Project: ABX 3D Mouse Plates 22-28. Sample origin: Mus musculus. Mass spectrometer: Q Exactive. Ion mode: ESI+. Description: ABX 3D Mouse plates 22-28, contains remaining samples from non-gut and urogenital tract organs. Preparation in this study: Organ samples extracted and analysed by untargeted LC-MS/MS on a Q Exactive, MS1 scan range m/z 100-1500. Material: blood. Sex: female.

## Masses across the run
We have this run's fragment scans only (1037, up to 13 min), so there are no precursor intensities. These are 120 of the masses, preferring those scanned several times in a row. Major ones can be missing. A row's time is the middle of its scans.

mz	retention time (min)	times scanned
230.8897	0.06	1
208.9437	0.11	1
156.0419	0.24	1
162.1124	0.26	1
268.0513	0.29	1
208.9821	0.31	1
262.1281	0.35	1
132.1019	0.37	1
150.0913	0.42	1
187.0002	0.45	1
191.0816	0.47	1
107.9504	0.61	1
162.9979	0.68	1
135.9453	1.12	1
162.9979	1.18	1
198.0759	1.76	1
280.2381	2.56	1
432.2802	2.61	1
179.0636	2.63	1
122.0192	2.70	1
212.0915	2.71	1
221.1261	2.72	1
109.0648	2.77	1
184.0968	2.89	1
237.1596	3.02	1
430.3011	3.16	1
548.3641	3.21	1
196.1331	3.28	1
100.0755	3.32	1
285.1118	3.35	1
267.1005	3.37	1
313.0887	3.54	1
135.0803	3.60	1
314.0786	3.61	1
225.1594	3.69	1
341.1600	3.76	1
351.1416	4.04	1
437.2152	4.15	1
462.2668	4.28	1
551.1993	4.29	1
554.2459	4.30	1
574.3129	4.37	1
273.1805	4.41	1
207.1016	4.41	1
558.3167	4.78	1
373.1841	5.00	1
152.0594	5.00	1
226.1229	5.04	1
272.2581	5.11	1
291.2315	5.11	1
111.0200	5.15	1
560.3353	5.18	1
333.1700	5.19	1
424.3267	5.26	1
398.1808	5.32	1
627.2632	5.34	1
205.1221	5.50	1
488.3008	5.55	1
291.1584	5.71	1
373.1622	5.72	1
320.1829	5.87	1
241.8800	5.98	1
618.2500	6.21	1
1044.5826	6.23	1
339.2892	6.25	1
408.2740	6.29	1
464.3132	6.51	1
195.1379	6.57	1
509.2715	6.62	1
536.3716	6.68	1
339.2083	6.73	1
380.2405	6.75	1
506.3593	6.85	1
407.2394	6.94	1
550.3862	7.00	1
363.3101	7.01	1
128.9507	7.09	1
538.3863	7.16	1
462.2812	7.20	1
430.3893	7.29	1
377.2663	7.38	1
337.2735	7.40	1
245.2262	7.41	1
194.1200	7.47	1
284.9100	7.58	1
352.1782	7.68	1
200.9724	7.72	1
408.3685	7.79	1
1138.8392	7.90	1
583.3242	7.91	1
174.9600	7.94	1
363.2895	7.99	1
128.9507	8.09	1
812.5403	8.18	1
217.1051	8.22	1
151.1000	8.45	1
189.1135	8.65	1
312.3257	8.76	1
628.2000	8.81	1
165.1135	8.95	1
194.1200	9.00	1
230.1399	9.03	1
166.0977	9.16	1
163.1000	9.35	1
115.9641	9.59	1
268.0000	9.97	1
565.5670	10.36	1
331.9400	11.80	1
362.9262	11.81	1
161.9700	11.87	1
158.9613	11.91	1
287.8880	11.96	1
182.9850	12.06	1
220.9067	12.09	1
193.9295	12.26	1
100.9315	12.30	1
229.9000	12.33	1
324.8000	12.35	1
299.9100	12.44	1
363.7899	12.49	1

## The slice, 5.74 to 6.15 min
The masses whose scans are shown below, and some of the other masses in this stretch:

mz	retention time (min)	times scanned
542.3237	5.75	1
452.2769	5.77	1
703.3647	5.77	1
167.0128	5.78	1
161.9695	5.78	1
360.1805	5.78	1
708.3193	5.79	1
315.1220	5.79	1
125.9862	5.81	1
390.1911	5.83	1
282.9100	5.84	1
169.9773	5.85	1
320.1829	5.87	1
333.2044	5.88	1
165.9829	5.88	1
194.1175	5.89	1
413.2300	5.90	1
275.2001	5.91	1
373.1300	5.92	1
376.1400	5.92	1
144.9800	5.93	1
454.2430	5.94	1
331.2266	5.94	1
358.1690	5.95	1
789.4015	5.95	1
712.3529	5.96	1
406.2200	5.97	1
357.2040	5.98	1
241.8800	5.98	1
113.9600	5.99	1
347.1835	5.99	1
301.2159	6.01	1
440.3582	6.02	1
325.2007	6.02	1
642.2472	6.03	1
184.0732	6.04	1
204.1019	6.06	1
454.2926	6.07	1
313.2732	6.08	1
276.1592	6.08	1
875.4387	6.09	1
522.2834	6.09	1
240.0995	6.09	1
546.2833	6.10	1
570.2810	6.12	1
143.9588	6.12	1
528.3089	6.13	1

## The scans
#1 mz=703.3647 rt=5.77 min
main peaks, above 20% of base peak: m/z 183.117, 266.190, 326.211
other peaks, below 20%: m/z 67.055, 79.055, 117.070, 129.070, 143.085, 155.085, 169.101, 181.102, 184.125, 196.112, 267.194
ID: By mass alone: 169.101 C13H13+, 155.085 C12H11+, 143.085 C11H11+, 129.070 C10H9+, 117.070 C9H9+, 79.055 C6H7+, 67.055 C5H7+.

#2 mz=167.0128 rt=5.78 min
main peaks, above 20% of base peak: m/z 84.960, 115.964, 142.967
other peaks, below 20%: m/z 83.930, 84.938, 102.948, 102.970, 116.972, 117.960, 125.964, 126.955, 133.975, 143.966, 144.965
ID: Reads as inorganic or metal-containing ion.

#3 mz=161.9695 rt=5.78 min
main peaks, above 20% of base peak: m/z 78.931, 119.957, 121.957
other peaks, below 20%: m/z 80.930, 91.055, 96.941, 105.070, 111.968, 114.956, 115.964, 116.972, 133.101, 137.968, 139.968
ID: Reads as inorganic or metal-containing ion.

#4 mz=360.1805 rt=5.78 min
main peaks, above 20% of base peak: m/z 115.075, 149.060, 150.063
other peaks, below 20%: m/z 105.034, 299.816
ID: Ion C20H26NO5+, likely [M+NH4]+ of C20H22O5; structure open.
Annotated peaks:
  105.034 C7H5O+
  115.075 C6H11O2+
  149.060 C9H9O2+

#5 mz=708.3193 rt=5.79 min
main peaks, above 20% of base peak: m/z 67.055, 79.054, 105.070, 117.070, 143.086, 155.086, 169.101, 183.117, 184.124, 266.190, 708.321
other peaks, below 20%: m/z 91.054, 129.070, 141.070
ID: By mass alone: 169.101 C13H13+, 155.086 C12H11+, 143.086 C11H11+, 141.070 C11H9+, 129.070 C10H9+, 117.070 C9H9+, 105.070 C8H9+, 91.054 C7H7+, 79.054 C6H7+, 67.055 C5H7+.

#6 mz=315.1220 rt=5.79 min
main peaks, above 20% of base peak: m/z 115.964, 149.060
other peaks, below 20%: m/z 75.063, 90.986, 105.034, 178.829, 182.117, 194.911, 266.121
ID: Tentatively Diethylene glycol dibenzoate, O=C(OCCOCCOC(=O)c1ccccc1)c1ccccc1 (C18H18O5, [M+H]+).
Candidates for C18H18O5 [M+H]+, with the chance of each:
  Diethylene glycol dibenzoate, O=C(OCCOCCOC(=O)c1ccccc1)c1ccccc1 (0.51)
  none of these (0.49)
Annotated peaks:
  105.034 C7H5O+
  149.060 C9H9O2+ (loss of C9H10O3)

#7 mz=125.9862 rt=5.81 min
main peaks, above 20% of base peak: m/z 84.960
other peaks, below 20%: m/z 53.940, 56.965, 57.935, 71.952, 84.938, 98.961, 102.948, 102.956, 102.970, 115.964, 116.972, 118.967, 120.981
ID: Reads as inorganic or metal-containing ion.

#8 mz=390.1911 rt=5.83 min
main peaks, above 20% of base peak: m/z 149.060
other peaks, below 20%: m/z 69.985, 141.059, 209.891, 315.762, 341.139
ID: Best ion formula, uncertain: C21H28NO6+.
Candidates for C21H24O6 [M+NH4]+, with the chance of each:
  CCC(OC(C)=O)c1ccc(OCc2ccc(C(=O)OC)cc2)c(OC)c1 (0.12)
  none of these (0.88)
Annotated peaks:
  149.060 C9H9O2+
  341.139 C20H21O5+

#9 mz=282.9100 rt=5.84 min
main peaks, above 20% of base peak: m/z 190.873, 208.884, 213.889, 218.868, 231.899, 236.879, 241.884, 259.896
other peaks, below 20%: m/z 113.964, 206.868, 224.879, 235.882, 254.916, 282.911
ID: Reads as inorganic or metal-containing ion.

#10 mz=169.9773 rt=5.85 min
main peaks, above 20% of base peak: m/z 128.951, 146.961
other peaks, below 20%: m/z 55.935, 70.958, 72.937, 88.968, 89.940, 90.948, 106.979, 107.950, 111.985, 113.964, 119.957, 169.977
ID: Reads as inorganic or metal-containing ion.

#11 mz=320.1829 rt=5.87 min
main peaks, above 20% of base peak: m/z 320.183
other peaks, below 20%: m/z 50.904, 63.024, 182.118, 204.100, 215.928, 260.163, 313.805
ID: The ion is C16H27NNaO4+.
Annotated peaks:
  63.024 C5H3+
  182.118 C10H16NO2+ (loss of C6H11NaO2)
  204.100 C10H15NNaO2+ (loss of C6H12O2)
  260.163 C14H23NNaO2+ (loss of C2H4O2)
  320.183 C16H27NNaO4+ (precursor)

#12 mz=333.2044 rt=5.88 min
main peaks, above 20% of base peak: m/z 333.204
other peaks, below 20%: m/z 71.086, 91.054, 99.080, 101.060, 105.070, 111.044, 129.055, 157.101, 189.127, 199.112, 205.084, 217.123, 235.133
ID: By mass alone: 157.101 C12H13+, 129.055 C6H9O3+, 111.044 C6H7O2+, 105.070 C8H9+, 101.060 C5H9O2+, 99.080 C6H11O+, 91.054 C7H7+, 71.086 C5H11+. Possible markers: 91.054 (benzyl or tropylium).

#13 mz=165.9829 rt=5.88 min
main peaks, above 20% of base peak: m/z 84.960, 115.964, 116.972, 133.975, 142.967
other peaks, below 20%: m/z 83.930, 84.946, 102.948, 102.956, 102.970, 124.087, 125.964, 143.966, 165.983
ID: Reads as inorganic or metal-containing ion.

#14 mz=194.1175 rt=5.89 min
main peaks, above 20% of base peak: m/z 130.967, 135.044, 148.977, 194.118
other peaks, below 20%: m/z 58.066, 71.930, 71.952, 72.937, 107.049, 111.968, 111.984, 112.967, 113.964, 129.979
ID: Tentatively (4-carboxyphenyl)methyl-trimethylazanium, C[N+](C)(C)Cc1ccc(C(=O)O)cc1 (C11H16NO2, [M]+).

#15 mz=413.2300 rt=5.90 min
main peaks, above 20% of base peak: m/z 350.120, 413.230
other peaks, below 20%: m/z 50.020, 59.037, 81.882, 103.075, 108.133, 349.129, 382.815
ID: Best ion formula, uncertain: C23H34NaO5+. This scan alone may not settle the call.

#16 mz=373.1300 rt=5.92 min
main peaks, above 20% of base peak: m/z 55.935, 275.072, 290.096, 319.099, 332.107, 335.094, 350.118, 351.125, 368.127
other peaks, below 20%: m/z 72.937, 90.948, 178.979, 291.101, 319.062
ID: Probably not a sample metabolite as such: iron adduct ion, FeC17H28NO3Na+.

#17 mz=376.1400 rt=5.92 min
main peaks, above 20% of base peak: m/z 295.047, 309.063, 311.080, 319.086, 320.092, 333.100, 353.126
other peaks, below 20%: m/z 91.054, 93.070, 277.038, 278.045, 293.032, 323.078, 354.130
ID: By mass alone: 93.070 C7H9+, 91.054 C7H7+.

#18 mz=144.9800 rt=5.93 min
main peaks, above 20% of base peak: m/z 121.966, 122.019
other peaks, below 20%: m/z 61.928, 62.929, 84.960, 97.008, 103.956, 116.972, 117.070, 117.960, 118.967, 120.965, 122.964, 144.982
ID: Reads as inorganic or metal-containing ion.

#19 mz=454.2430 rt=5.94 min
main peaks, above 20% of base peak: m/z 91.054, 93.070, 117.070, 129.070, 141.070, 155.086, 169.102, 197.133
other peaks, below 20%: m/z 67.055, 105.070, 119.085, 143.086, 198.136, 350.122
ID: Ion C23H36NO8+, likely [M+NH4]+ of C23H32O8; structure open.
Annotated peaks:
  67.055 C5H7+
  91.054 C7H7+
  93.070 C7H9+
  105.070 C8H9+
  117.070 C9H9+
  119.085 C9H11+
  129.070 C10H9+
  141.070 C11H9+
  143.086 C11H11+
  155.086 C12H11+
  169.102 C13H13+
  197.133 C15H17+

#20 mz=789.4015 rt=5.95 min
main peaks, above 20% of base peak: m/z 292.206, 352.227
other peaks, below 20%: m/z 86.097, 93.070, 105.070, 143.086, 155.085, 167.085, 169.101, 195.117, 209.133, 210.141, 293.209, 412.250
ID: By mass alone: 169.101 C13H13+, 155.085 C12H11+, 143.086 C11H11+, 105.070 C8H9+, 93.070 C7H9+, 86.097 C5H12N+.

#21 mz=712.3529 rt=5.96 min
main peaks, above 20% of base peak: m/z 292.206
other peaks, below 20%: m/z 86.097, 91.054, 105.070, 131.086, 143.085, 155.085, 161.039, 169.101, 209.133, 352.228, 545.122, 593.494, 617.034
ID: By mass alone: 169.101 C13H13+, 155.085 C12H11+, 143.085 C11H11+, 131.086 C10H11+, 105.070 C8H9+, 91.054 C7H7+, 86.097 C5H12N+.

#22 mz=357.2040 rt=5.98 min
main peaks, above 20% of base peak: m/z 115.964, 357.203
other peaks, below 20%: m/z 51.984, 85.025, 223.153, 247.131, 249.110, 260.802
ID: Best ion formula, uncertain: C20H30NaO4+.

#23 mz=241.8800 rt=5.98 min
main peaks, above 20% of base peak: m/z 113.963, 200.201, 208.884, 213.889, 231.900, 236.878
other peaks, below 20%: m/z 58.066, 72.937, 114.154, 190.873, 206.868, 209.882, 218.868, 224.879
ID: Reads as inorganic or metal-containing ion.

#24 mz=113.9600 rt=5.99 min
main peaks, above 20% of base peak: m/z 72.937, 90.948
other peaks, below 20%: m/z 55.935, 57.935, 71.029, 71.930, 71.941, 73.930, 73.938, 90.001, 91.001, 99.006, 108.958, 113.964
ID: Reads as inorganic or metal-containing ion.

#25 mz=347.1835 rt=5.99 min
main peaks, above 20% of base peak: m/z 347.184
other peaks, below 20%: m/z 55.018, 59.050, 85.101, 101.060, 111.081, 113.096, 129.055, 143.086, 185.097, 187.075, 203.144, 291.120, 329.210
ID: Best ion formula, uncertain: C18H28NaO5+. Another ion of the same compound would help confirm this.
Annotated peaks:
  55.018 C3H3O+
  59.050 C3H7O+
  85.101 C6H13+
  101.060 C5H9O2+
  111.081 C7H11O+
  113.096 C7H13O+
  129.055 C6H9O3+
  143.086 C11H11+
  185.097 C13H13O+
  187.075 C12H11O2+
  203.144 C14H19O+ (loss of C4H9NaO4)
  291.120 C14H20NaO5+ (loss of C4H8)
  347.184 C18H28NaO5+ (precursor)

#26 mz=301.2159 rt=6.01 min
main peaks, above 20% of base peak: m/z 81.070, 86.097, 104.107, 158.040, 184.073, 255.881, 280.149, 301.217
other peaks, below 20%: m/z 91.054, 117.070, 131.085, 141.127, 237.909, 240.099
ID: By mass alone: 141.127 C9H17O+, 131.085 C10H11+, 117.070 C9H9+, 91.054 C7H7+, 86.097 C5H12N+, 81.070 C6H9+.

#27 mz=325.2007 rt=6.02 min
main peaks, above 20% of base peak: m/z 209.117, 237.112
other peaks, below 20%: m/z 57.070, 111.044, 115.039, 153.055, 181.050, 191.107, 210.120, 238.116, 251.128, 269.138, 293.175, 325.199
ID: Best ion formula, uncertain: C18H29O5+.
Annotated peaks:
  57.070 C4H9+
  111.044 C6H7O2+
  115.039 C5H7O3+
  153.055 C8H9O3+ (loss of C10H20O2)
  181.050 C9H9O4+ (loss of C9H20O)
  191.107 C12H15O2+ (loss of C6H14O3)
  209.117 C12H17O3+ (loss of C6H12O2)
  237.112 C13H17O4+ (loss of C5H12O)
  269.138 C14H21O5+ (loss of C4H8)
  293.175 C17H25O4+ (loss of CH4O)
  325.199 C18H29O5+ (precursor)

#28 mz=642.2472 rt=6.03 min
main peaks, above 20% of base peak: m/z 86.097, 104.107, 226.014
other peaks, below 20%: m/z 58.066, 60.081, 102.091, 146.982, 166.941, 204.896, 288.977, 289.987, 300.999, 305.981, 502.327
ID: By mass alone: 104.107 C5H14NO+, 102.091 C5H12NO+, 86.097 C5H12N+, 60.081 C3H10N+, 58.066 C3H8N+. Possible markers: 104.107 (choline), 86.097 (leucine or isoleucine immonium).

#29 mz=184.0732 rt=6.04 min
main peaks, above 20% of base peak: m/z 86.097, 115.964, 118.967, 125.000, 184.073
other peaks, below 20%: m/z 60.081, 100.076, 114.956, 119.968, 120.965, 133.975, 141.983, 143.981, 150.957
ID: [M]+ of C5H15NO4P, probably Phosphocholine, C[N+](C)(C)CCOP(=O)([O-])O.
Candidates for C5H14NO4P [M]+, with the chance of each:
  Phosphocholine, C[N+](C)(C)CCOP(=O)([O-])O (0.80)
  none of these (0.20)
Annotated peaks:
  60.081 C3H10N+ protonated trimethylamine
  86.097 C5H12N+ (loss of H3PO4)
  100.076 C5H10NO+
  125.000 C2H6O4P+ (loss of C3H9N)
  184.073 C5H15NO4P+ (precursor)

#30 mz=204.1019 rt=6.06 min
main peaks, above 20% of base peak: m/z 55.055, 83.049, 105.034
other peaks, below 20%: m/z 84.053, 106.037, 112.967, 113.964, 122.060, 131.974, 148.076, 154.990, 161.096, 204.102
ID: The ion is C12H14NO2+.
Annotated peaks:
  55.055 C4H7+ (loss of C8H7NO2)
  83.049 C5H7O+ (loss of C7H7NO)
  105.034 C7H5O+ (loss of C5H9NO)
  122.060 C7H8NO+ (loss of C5H6O)
  148.076 C9H10NO+ (loss of C3H4O)
  204.102 C12H14NO2+ (precursor)

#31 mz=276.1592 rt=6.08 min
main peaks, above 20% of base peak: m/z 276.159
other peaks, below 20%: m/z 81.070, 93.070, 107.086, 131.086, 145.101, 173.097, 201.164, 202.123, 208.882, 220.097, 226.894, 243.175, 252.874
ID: The ion is C16H22NO3+.
Annotated peaks:
  81.070 C6H9+ (loss of C10H13NO3)
  93.070 C7H9+ (loss of C9H13NO3)
  107.086 C8H11+ (loss of C8H11NO3)
  131.086 C10H11+ (loss of C6H11NO3)
  145.101 C11H13+ (loss of C5H9NO3)
  173.097 C12H13O+ (loss of C4H9NO2)
  201.164 C15H21+ (loss of CHNO3)
  202.123 C13H16NO+ (loss of C3H6O2)
  220.097 C12H14NO3+ (loss of C4H8)
  276.159 C16H22NO3+ (precursor)

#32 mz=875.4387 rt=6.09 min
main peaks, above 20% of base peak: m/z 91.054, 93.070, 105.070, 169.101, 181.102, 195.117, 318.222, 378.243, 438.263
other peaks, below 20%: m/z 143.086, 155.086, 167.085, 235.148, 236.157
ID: By mass alone: 169.101 C13H13+, 155.086 C12H11+, 143.086 C11H11+, 105.070 C8H9+, 93.070 C7H9+, 91.054 C7H7+. Possible markers: 91.054 (benzyl or tropylium).

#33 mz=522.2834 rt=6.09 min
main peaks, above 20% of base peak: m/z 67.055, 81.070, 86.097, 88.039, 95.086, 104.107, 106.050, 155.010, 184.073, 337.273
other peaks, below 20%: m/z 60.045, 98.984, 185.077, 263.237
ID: Tentatively the lipid LPS 18:2 (C24H44NO9P, [M+H]+).
Annotated peaks:
  60.045 C2H6NO+
  67.055 C5H7+
  81.070 C6H9+
  86.097 C5H12N+
  88.039 C3H6NO2+
  95.086 C7H11+
  98.984 H4O4P+
  104.107 C5H14NO+
  106.050 C3H8NO3+
  155.010 C3H8O5P+
  184.073 C5H15NO4P+
  263.237 C18H31O+
  337.273 C21H37O3+ (loss of C3H8NO6P)

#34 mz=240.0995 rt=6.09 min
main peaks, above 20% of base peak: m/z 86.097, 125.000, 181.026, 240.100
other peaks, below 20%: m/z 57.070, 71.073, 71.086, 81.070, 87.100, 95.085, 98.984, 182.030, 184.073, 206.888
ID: [M]+ of C8H19NO5P; a weak lead is C[N+](C)(C)CCOP(=O)(O)OCCC=O or something close to it.
Annotated peaks:
  86.097 C5H12N+ (loss of C3H7O5P)
  125.000 C2H6O4P+ (loss of C6H13NO)
  181.026 C5H10O5P+ (loss of C3H9N)
  240.100 C8H19NO5P+ (precursor)

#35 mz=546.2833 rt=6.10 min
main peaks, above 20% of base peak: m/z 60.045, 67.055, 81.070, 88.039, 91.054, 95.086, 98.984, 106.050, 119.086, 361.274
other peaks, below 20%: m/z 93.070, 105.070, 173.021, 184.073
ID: Tentatively the lipid LPS 20:4 (C26H44NO9P, [M+H]+).
Annotated peaks:
  60.045 C2H6NO+
  67.055 C5H7+
  81.070 C6H9+
  88.039 C3H6NO2+
  91.054 C7H7+
  93.070 C7H9+
  95.086 C7H11+
  98.984 H4O4P+
  105.070 C8H9+
  106.050 C3H8NO3+
  119.086 C9H11+
  173.021 C3H10O6P+
  184.073 C5H15NO4P+
  361.274 C23H37O3+ (loss of C3H8NO6P)

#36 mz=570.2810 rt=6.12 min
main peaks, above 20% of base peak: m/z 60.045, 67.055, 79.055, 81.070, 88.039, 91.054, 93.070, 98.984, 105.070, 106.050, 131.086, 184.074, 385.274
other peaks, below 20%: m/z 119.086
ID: Tentatively the lipid LPS 22:6 (C28H44NO9P, [M+H]+).
Annotated peaks:
  60.045 C2H6NO+
  67.055 C5H7+
  79.055 C6H7+
  81.070 C6H9+
  88.039 C3H6NO2+
  91.054 C7H7+
  93.070 C7H9+
  98.984 H4O4P+
  105.070 C8H9+
  106.050 C3H8NO3+
  119.086 C9H11+
  131.086 C10H11+
  184.074 C5H15NO4P+
  385.274 C25H37O3+ (loss of C3H8NO6P)

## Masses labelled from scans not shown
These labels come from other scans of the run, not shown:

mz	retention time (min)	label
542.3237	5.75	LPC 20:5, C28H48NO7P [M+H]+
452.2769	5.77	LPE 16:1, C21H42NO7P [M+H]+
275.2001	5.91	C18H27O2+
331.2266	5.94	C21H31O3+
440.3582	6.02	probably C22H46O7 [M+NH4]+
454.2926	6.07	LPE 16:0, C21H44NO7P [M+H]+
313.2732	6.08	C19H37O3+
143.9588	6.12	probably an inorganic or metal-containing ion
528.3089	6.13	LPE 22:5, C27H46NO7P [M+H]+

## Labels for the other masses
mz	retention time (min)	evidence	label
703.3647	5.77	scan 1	unknown
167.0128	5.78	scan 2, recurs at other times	probably an inorganic or metal-containing ion (perhaps background, or a peak's tail)
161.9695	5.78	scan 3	probably an inorganic or metal-containing ion
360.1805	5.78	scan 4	probably C20H22O5 [M+NH4]+
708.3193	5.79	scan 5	unknown
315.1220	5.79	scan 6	tentatively Diethylene glycol dibenzoate, C18H18O5 [M+H]+, usually a lab contaminant
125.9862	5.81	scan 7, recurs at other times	probably an inorganic or metal-containing ion (perhaps background, or a peak's tail)
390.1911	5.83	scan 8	tentatively C21H28NO6+
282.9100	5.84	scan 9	probably an inorganic or metal-containing ion
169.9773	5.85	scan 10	probably an inorganic or metal-containing ion
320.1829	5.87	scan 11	C16H27NNaO4+
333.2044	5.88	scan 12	unknown
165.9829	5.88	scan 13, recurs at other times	probably an inorganic or metal-containing ion (perhaps background, or a peak's tail)
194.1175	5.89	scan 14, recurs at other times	tentatively (4-carboxyphenyl)methyl-trimethylazanium, C11H16NO2 [M]+, usually a lab contaminant (perhaps background, or a peak's tail)
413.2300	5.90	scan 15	tentatively C23H34NaO5+
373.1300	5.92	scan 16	probably an iron adduct ion
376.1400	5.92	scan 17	unknown
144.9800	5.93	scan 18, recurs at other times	probably an inorganic or metal-containing ion (perhaps background, or a peak's tail)
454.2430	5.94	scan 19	probably C23H32O8 [M+NH4]+
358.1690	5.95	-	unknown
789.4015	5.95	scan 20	unknown
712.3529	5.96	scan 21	unknown
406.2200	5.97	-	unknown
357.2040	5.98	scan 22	tentatively C20H30NaO4+
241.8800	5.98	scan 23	probably an inorganic or metal-containing ion
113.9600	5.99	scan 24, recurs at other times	probably an inorganic or metal-containing ion (perhaps background, or a peak's tail)
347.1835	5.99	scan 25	tentatively C18H28NaO5+
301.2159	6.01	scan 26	unknown
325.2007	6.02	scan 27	tentatively C18H29O5+
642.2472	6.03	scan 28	unknown
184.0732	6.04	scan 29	likely Phosphocholine, C5H15NO4P [M]+
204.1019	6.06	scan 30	C12H14NO2+
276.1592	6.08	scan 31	C16H22NO3+
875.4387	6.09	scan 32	unknown
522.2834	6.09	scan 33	tentatively LPS 18:2, C24H44NO9P [M+H]+
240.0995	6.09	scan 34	tentatively C[N+](C)(C)CCOP(=O)(O)OCCC=O or an isomer, C8H19NO5P [M]+
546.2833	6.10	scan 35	tentatively LPS 20:4, C26H44NO9P [M+H]+
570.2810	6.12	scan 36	tentatively LPS 22:6, C28H44NO9P [M+H]+